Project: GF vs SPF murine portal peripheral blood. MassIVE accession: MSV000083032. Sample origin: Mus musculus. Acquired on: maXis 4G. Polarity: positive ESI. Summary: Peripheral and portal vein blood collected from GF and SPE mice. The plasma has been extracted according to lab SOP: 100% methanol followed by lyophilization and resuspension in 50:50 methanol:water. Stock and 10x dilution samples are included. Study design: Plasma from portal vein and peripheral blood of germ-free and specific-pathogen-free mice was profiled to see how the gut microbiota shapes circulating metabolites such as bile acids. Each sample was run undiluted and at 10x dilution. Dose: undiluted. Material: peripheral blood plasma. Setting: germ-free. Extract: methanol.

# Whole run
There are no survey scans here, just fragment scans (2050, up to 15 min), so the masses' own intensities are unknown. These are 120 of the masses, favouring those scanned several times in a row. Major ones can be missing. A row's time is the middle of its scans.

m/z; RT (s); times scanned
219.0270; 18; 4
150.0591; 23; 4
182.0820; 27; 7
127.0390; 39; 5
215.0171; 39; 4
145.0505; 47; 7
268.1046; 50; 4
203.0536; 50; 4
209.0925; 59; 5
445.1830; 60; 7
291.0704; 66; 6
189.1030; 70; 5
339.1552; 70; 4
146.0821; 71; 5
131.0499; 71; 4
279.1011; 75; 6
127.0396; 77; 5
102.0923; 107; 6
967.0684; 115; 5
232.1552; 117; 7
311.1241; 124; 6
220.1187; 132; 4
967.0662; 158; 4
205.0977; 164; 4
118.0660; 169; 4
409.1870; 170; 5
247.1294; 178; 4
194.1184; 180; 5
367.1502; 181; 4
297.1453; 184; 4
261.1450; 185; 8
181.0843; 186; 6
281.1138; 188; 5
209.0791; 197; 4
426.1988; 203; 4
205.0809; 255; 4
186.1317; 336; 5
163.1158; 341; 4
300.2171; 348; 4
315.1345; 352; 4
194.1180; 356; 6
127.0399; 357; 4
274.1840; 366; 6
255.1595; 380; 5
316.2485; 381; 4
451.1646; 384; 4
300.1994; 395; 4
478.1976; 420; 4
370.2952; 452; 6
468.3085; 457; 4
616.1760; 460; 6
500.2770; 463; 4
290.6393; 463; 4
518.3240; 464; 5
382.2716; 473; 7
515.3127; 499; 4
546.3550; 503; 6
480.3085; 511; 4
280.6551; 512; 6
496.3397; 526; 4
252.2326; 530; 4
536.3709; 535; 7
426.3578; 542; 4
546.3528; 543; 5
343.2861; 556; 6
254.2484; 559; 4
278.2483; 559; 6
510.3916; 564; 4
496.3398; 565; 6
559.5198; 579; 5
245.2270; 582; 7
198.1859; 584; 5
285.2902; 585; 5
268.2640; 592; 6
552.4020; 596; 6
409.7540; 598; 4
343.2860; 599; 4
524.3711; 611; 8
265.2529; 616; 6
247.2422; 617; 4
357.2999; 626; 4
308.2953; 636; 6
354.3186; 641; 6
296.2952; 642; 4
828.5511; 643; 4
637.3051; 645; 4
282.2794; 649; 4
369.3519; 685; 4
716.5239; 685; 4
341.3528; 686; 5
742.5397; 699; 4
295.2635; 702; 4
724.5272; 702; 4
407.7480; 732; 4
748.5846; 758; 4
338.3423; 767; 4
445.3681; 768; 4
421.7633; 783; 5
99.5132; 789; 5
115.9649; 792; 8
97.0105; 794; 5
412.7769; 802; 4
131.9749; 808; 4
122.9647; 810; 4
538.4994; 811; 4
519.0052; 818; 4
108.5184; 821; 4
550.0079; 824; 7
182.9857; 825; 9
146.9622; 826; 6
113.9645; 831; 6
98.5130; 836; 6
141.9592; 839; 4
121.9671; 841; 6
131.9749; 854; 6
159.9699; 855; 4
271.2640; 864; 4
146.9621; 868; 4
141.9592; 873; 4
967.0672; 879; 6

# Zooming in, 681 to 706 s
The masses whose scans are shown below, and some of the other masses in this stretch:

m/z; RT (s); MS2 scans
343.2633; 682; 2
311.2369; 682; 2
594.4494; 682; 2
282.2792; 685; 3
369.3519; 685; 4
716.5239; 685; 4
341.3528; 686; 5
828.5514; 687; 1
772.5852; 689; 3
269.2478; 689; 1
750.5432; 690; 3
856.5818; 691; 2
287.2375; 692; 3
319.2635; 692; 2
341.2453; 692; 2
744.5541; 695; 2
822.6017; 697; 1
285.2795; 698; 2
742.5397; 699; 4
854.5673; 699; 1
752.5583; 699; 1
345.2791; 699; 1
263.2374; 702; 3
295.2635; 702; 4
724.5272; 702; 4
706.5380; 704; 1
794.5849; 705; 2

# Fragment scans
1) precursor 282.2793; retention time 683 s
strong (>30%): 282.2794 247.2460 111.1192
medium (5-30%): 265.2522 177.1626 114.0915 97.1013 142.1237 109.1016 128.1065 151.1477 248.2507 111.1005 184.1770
Ion formula C18H36NO+; adduct and structure open.

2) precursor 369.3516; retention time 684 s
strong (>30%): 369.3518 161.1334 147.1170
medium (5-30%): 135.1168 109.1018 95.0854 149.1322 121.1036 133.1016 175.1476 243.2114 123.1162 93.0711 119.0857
[M+H-H2O]+ of C27H46O; best candidate, uncertain: Cholesterol, CC(C)CCCC(C)C1CCC2C3CC=C4CC(O)CCC4(C)C3CCC12C. Estimated probability 0.60.
Peak assignments: 369.3518: precursor | 243.2114: C18H27+ (C9H18 lost) | 161.1334: C12H17+ | 147.1170: C11H15+ | 135.1168: C10H15+ | 133.1016: C10H13+ | 119.0857: C9H11+ | 109.1018: C8H13+ | 95.0854: C7H11+ | 93.0711: C7H9+
Possible structures for C27H46O [M+H-H2O]+ (probability): Cholesterol, CC(C)CCCC(C)C1CCC2C3CC=C4CC(O)CCC4(C)C3CCC12C: 0.60 | none of these: 0.40

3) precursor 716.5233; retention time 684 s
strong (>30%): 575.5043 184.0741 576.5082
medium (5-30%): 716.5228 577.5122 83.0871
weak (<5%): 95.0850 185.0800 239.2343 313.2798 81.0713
Ion formula C39H75NO8P+; adduct and structure open. Estimated probability 1.00. Likely class: Glycerophospholipids.
Peak assignments: 716.5228: precursor | 575.5043: C37H67O4+ (C2H8NO4P lost) | 184.0741: C5H15NO4P+ | 81.0713: C6H9+

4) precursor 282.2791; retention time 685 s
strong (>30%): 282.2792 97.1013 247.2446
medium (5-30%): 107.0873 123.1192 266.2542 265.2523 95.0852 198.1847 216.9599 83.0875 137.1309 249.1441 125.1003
Ion formula C18H36NO+; adduct and structure open.

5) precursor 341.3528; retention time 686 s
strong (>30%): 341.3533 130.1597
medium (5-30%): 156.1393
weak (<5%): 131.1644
Ion C21H45N2O+, likely [M+H]+ of C21H44N2O; structure open. Estimated probability 0.94.
Peak assignments: 156.1393: C9H18NO+ (C12H27N lost) | 130.1597: C8H20N+
Possible structures for C21H44N2O [M+H]+ (probability): 1,1-dibutyl-3-dodecylurea, CCCCCCCCCCCCNC(=O)N(CCCC)CCCC: 0.48 | none of these: 0.52

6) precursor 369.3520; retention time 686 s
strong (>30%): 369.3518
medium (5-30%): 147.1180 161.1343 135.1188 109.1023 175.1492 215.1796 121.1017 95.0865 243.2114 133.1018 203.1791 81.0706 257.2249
[M+H-H2O]+ of C27H46O; best candidate, uncertain: Cholesterol, CC(C)CCCC(C)C1CCC2C3CC=C4CC(O)CCC4(C)C3CCC12C. Estimated probability 0.60. Likely class: Steroids and steroid derivatives.
Peak assignments: 369.3518: precursor | 243.2114: C18H27+ (C9H18 lost) | 175.1492: C13H19+ (C14H26 lost) | 161.1343: C12H17+ | 147.1180: C11H15+ | 133.1018: C10H13+ | 121.1017: C9H13+ | 109.1023: C8H13+ | 95.0865: C7H11+ | 81.0706: C6H9+
Possible structures for C27H46O [M+H-H2O]+ (probability): Cholesterol, CC(C)CCCC(C)C1CCC2C3CC=C4CC(O)CCC4(C)C3CCC12C: 0.60 | none of these: 0.40

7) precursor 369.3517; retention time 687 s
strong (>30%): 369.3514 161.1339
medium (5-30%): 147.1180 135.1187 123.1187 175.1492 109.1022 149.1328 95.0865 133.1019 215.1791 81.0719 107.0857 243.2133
Fragments with one fitting formula: 161.1339 C12H17+, 149.1328 C11H17+, 147.1180 C11H15+, 133.1019 C10H13+, 109.1022 C8H13+, 107.0857 C8H11+, 95.0865 C7H11+.

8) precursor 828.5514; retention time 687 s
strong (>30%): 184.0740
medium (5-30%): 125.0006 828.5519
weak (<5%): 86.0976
Likely the lipid PC 40:9 (C48H78NO8P, [M+H]+). Estimated probability 0.88.
Peak assignments: 828.5519: precursor | 184.0740: C5H15NO4P+ | 125.0006: C2H6O4P+ | 86.0976: C5H12N+

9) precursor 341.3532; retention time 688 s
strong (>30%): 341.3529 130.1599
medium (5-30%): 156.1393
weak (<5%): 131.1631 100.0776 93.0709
Best ion formula, uncertain: C21H45N2O+. A better scan would help confirm this. Estimated probability 0.75.
Peak assignments: 341.3529: precursor | 156.1393: C9H18NO+ (C12H27N lost) | 130.1599: C8H20N+ | 93.0709: C7H9+
Possible structures for C21H44N2O [M+H]+ (probability): 1-dodecyl-3-(2,2,3,3-tetramethylbutyl)urea, CCCCCCCCCCCCNC(=O)NCC(C)(C)C(C)(C)C: 0.13 | 1-dodecyl-3-octylurea, CCCCCCCCCCCCNC(=O)NCCCCCCCC: 0.04 | none of these: 0.83

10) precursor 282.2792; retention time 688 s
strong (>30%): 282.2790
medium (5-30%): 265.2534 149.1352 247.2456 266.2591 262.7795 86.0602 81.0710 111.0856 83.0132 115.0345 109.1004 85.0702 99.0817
Neutral losses: NH3 to 265.2534. Fragments with one fitting formula: 99.0817 C6H11O+, 86.0602 C4H8NO+, 81.0710 C6H9+.

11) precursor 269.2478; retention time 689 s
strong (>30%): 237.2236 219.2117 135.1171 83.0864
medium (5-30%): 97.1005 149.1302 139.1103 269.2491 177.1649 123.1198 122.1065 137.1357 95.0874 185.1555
Neutral losses: CH4O to 237.2236. Formula candidates: C17H33O2+ 0.92. Under C17H33O2+: fragment formulas: 237.2236 C16H29O+, 219.2117 C16H27+, 185.1555 C11H21O2+, 135.1171 C10H15+, 83.0864 C6H11+.

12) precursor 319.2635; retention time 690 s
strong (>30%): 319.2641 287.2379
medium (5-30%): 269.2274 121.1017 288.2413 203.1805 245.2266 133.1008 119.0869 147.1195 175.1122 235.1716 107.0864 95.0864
Tentatively the lipid FA 20:4 methyl ester (C21H34O2, [M+H]+). Estimated probability 0.54.
Peak assignments: 319.2641: precursor | 287.2379: C20H31O+ (CH4O lost) | 269.2274: C20H29+ | 235.1716: C15H23O2+ (C6H12 lost) | 203.1805: C15H23+ (C6H12O2 lost) | 175.1122: C12H15O+ (C9H20O lost) | 121.1017: C9H13+ (C12H22O2 lost) | 119.0869: C9H11+ | 107.0864: C8H11+ | 95.0864: C7H11+

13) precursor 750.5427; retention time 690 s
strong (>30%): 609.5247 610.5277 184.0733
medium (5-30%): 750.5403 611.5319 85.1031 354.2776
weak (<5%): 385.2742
Ion formula C43H77NO7P+; adduct and structure open.

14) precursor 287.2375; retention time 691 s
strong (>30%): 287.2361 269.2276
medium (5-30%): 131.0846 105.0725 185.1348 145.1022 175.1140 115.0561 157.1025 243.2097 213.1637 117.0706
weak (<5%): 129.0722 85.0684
Neutral losses: H2O to 269.2276. Fragments with one fitting formula: 157.1025 C12H13+, 145.1022 C11H13+, 117.0706 C9H9+.

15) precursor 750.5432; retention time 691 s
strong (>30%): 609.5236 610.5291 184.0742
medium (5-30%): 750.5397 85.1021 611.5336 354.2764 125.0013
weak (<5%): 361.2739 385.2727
Ion formula C43H77NO7P+; adduct and structure open. Estimated probability 0.99. Likely class: Glycerophospholipids.
Peak assignments: 750.5397: precursor | 385.2727: C18H42O6P+ | 184.0742: C5H15NO4P+ | 125.0013: C2H6O4P+ | 85.1021: C6H13+

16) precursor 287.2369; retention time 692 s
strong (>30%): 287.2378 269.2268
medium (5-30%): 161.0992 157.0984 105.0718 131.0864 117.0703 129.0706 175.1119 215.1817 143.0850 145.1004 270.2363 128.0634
Ion formula C20H31O+; adduct and structure open. Possibly formed in the source.

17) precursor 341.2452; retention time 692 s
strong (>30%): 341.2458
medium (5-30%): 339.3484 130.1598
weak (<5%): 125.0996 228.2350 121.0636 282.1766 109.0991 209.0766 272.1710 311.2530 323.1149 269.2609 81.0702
Appears at about the same time as scan 12, and the two masses fit one molecule, C21H34O2, as [M+H]+ there and [M+Na]+ here. That would make the ion C21H34NaO2+.

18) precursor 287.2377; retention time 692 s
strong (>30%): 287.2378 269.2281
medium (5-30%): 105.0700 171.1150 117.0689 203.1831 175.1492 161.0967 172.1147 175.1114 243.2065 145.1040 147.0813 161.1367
Ion formula C20H31O+; adduct and structure open. Possibly formed in the source.

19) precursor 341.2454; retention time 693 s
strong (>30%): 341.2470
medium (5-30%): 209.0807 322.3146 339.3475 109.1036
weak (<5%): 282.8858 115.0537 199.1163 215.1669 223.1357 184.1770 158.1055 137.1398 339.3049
Elutes with scan 12, and the two masses fit one molecule, C21H34O2, as [M+H]+ there and [M+Na]+ here. The ion is then C21H34NaO2+.

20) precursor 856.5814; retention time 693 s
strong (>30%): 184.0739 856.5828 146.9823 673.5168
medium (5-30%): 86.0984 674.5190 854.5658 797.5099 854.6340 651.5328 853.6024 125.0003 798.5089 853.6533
Ion formula C48H84NNaO8P+; adduct and structure open. Estimated probability 0.95. Likely class: Glycerophospholipids. A better scan would help confirm this.
Peak assignments: 856.5828: precursor | 798.5089: C44H74NNaO8P+ (C4H10 lost) | 797.5099: C45H75NaO8P+ (C3H9N lost) | 146.9823: C2H5NaO4P+

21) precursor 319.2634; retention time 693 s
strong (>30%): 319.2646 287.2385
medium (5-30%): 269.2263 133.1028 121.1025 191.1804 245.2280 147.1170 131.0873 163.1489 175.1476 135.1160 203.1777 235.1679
Ion formula C21H35O2+; adduct and structure open. A better scan would help confirm this. Estimated probability 0.97.
Peak assignments: 319.2646: precursor | 287.2385: C20H31O+ (CH4O lost) | 245.2280: C18H29+ (C3H6O2 lost) | 191.1804: C14H23+ (C7H12O2 lost) | 163.1489: C12H19+ (C9H16O2 lost) | 147.1170: C11H15+ (C10H20O2 lost) | 133.1028: C10H13+ (C11H22O2 lost) | 121.1025: C9H13+ (C12H22O2 lost)

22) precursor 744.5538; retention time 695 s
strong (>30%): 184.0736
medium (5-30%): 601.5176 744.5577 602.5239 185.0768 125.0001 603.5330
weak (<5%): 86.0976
Ion formula C41H79NO8P+; adduct and structure open. Estimated probability 0.99.
Peak assignments: 744.5577: precursor | 184.0736: C5H15NO4P+ | 125.0001: C2H6O4P+ | 86.0976: C5H12N+

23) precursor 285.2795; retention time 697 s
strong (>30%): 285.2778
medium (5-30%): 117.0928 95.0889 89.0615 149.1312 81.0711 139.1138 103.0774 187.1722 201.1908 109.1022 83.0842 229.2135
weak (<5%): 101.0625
Fragments with one fitting formula: 81.0711 C6H9+.

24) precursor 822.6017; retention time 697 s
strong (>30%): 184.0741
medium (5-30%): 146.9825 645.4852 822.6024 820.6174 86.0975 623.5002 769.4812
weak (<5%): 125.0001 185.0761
Best ion formula, uncertain: C47H85NO8P+.
Peak assignments: 822.6024: precursor | 184.0741: C5H15NO4P+ | 125.0001: C2H6O4P+ | 86.0975: C5H12N+

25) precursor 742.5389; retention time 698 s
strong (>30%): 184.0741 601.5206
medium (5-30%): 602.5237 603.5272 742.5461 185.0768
Ion formula C41H77NO8P+; adduct and structure open. Estimated probability 0.99. Likely class: Glycerophospholipids.
Peak assignments: 742.5461: precursor | 601.5206: C39H69O4+ (C2H8NO4P lost) | 184.0741: C5H15NO4P+

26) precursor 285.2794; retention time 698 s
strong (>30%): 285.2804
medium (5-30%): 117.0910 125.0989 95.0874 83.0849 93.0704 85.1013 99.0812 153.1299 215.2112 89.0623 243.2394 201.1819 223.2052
Best ion formula, uncertain: C18H37O2+.

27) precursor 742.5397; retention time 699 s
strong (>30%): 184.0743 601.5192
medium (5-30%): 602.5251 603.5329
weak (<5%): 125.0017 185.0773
Ion formula C41H77NO8P+; adduct and structure open. A better scan would help confirm this. Estimated probability 0.96.
Peak assignments: 184.0743: C5H15NO4P+

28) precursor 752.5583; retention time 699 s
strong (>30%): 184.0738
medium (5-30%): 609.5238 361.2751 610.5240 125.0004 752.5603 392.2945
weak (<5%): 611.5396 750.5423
Ion formula C43H79NO7P+; adduct and structure open. A better scan would help confirm this. Estimated probability 0.92.
Peak assignments: 752.5603: precursor | 610.5240: C40H68NO3+ | 609.5238: C34H74O6P+ (C9H5NO lost) | 392.2945: C20H43NO4P+ | 361.2751: C23H37O3+ | 184.0738: C5H15NO4P+ | 125.0004: C2H6O4P+

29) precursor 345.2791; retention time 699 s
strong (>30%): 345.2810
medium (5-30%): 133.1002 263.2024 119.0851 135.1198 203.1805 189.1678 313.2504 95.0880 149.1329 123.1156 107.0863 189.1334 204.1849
Ion formula C23H37O2+; adduct and structure open.

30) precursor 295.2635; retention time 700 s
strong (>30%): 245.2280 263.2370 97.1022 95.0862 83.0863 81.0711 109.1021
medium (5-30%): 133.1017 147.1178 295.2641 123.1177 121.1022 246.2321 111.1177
Ion C19H35O2+, likely [M+H]+ of C19H34O2; structure open. Estimated probability 0.83. Likely class: Fatty Acyls.
Peak assignments: 295.2641: precursor | 245.2280: C18H29+ | 147.1178: C11H15+ | 133.1017: C10H13+ | 123.1177: C9H15+ (C10H20O2 lost) | 121.1022: C9H13+ (C10H22O2 lost) | 111.1177: C8H15+ (C11H20O2 lost) | 109.1021: C8H13+ (C11H22O2 lost) | 97.1022: C7H13+ (C12H22O2 lost) | 95.0862: C7H11+ | 83.0863: C6H11+ | 81.0711: C6H9+

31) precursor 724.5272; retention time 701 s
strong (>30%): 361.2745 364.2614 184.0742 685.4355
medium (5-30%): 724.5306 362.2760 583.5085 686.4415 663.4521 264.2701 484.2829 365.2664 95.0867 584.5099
Ion formula C41H75NO7P+; adduct and structure open. Estimated probability 1.00. Likely class: Glycerophospholipids.
Peak assignments: 724.5306: precursor | 484.2829: C25H43NO6P+ | 364.2614: C22H36O4+• | 361.2745: C23H37O3+ | 264.2701: C18H34N+ | 184.0742: C5H15NO4P+ | 95.0867: C7H11+

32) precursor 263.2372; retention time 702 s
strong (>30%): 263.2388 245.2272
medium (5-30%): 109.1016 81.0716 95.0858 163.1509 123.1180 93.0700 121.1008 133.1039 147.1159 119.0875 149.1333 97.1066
Ion formula C18H31O+; adduct and structure open. A better scan would help confirm this. Estimated probability 0.92.
Peak assignments: 263.2388: precursor | 245.2272: C18H29+ (H2O lost) | 149.1333: C11H17+ (C7H14O lost) | 123.1180: C9H15+ (C9H16O lost) | 109.1016: C8H13+ (C10H18O lost) | 95.0858: C7H11+ (C11H20O lost) | 93.0700: C7H9+ (C11H22O lost)

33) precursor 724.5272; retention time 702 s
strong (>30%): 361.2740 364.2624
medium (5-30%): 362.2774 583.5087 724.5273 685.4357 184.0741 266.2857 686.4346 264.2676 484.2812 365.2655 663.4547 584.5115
Ion formula C41H75NO7P+; adduct and structure open. A better scan would help confirm this.

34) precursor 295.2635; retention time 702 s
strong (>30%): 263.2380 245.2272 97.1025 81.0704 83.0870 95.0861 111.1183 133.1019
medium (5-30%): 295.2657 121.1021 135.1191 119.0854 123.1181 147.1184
Ion formula C19H35O2+; adduct and structure open. A better scan would help confirm this. Estimated probability 0.94.
Peak assignments: 295.2657: precursor | 263.2380: C18H31O+ (CH4O lost) | 245.2272: C18H29+ | 147.1184: C11H15+ | 133.1019: C10H13+ | 123.1181: C9H15+ (C10H20O2 lost) | 121.1021: C9H13+ (C10H22O2 lost) | 119.0854: C9H11+ | 111.1183: C8H15+ (C11H20O2 lost) | 97.1025: C7H13+ (C12H22O2 lost) | 95.0861: C7H11+ | 81.0704: C6H9+

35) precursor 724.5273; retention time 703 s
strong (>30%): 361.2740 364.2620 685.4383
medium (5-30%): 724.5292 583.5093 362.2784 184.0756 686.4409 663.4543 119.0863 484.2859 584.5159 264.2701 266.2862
Ion formula C41H75NO7P+; adduct and structure open. A better scan would help confirm this.

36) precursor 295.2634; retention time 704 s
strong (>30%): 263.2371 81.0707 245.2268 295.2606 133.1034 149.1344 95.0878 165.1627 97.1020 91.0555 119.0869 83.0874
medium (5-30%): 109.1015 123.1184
Fragments with one fitting formula: 109.1015 C8H13+, 97.1020 C7H13+, 81.0707 C6H9+.

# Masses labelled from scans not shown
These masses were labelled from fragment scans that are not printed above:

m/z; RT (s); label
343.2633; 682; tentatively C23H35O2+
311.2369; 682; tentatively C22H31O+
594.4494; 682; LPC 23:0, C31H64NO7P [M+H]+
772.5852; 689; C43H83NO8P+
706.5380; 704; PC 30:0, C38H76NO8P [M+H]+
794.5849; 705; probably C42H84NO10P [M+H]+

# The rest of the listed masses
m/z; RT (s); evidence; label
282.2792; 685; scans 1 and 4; probably C18H36NO+
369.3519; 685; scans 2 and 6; tentatively Cholesterol, C27H46O [M+H-H2O]+
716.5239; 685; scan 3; C39H75NO8P+
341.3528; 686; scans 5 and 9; probably C21H44N2O [M+H]+
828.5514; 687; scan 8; likely PC 40:9, C48H78NO8P [M+H]+
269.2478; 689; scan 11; no label
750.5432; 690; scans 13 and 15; probably C43H77NO7P+
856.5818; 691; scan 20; probably C48H84NNaO8P+
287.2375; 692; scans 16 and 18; probably C20H31O+
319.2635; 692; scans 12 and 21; tentatively FA 20:4 methyl ester, C21H34O2 [M+H]+
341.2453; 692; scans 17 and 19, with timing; probably [M+Na]+ of the molecule that gives 319.2635 (tentatively FA 20:4 methyl ester)
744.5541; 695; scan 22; C41H79NO8P+
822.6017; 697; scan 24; tentatively C47H85NO8P+
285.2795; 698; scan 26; tentatively C18H37O2+
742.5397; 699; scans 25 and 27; C41H77NO8P+
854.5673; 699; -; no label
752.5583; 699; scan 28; probably C43H79NO7P+
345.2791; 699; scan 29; probably C23H37O2+
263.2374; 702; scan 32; probably C18H31O+
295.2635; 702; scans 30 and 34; probably C19H34O2 [M+H]+
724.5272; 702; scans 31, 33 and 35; C41H75NO7P+

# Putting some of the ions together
- At 692 s, 2 masses probably come from one molecule, tentatively FA 20:4 methyl ester (C21H34O2): 319.2635 [M+H]+ and 341.2453 [M+Na]+.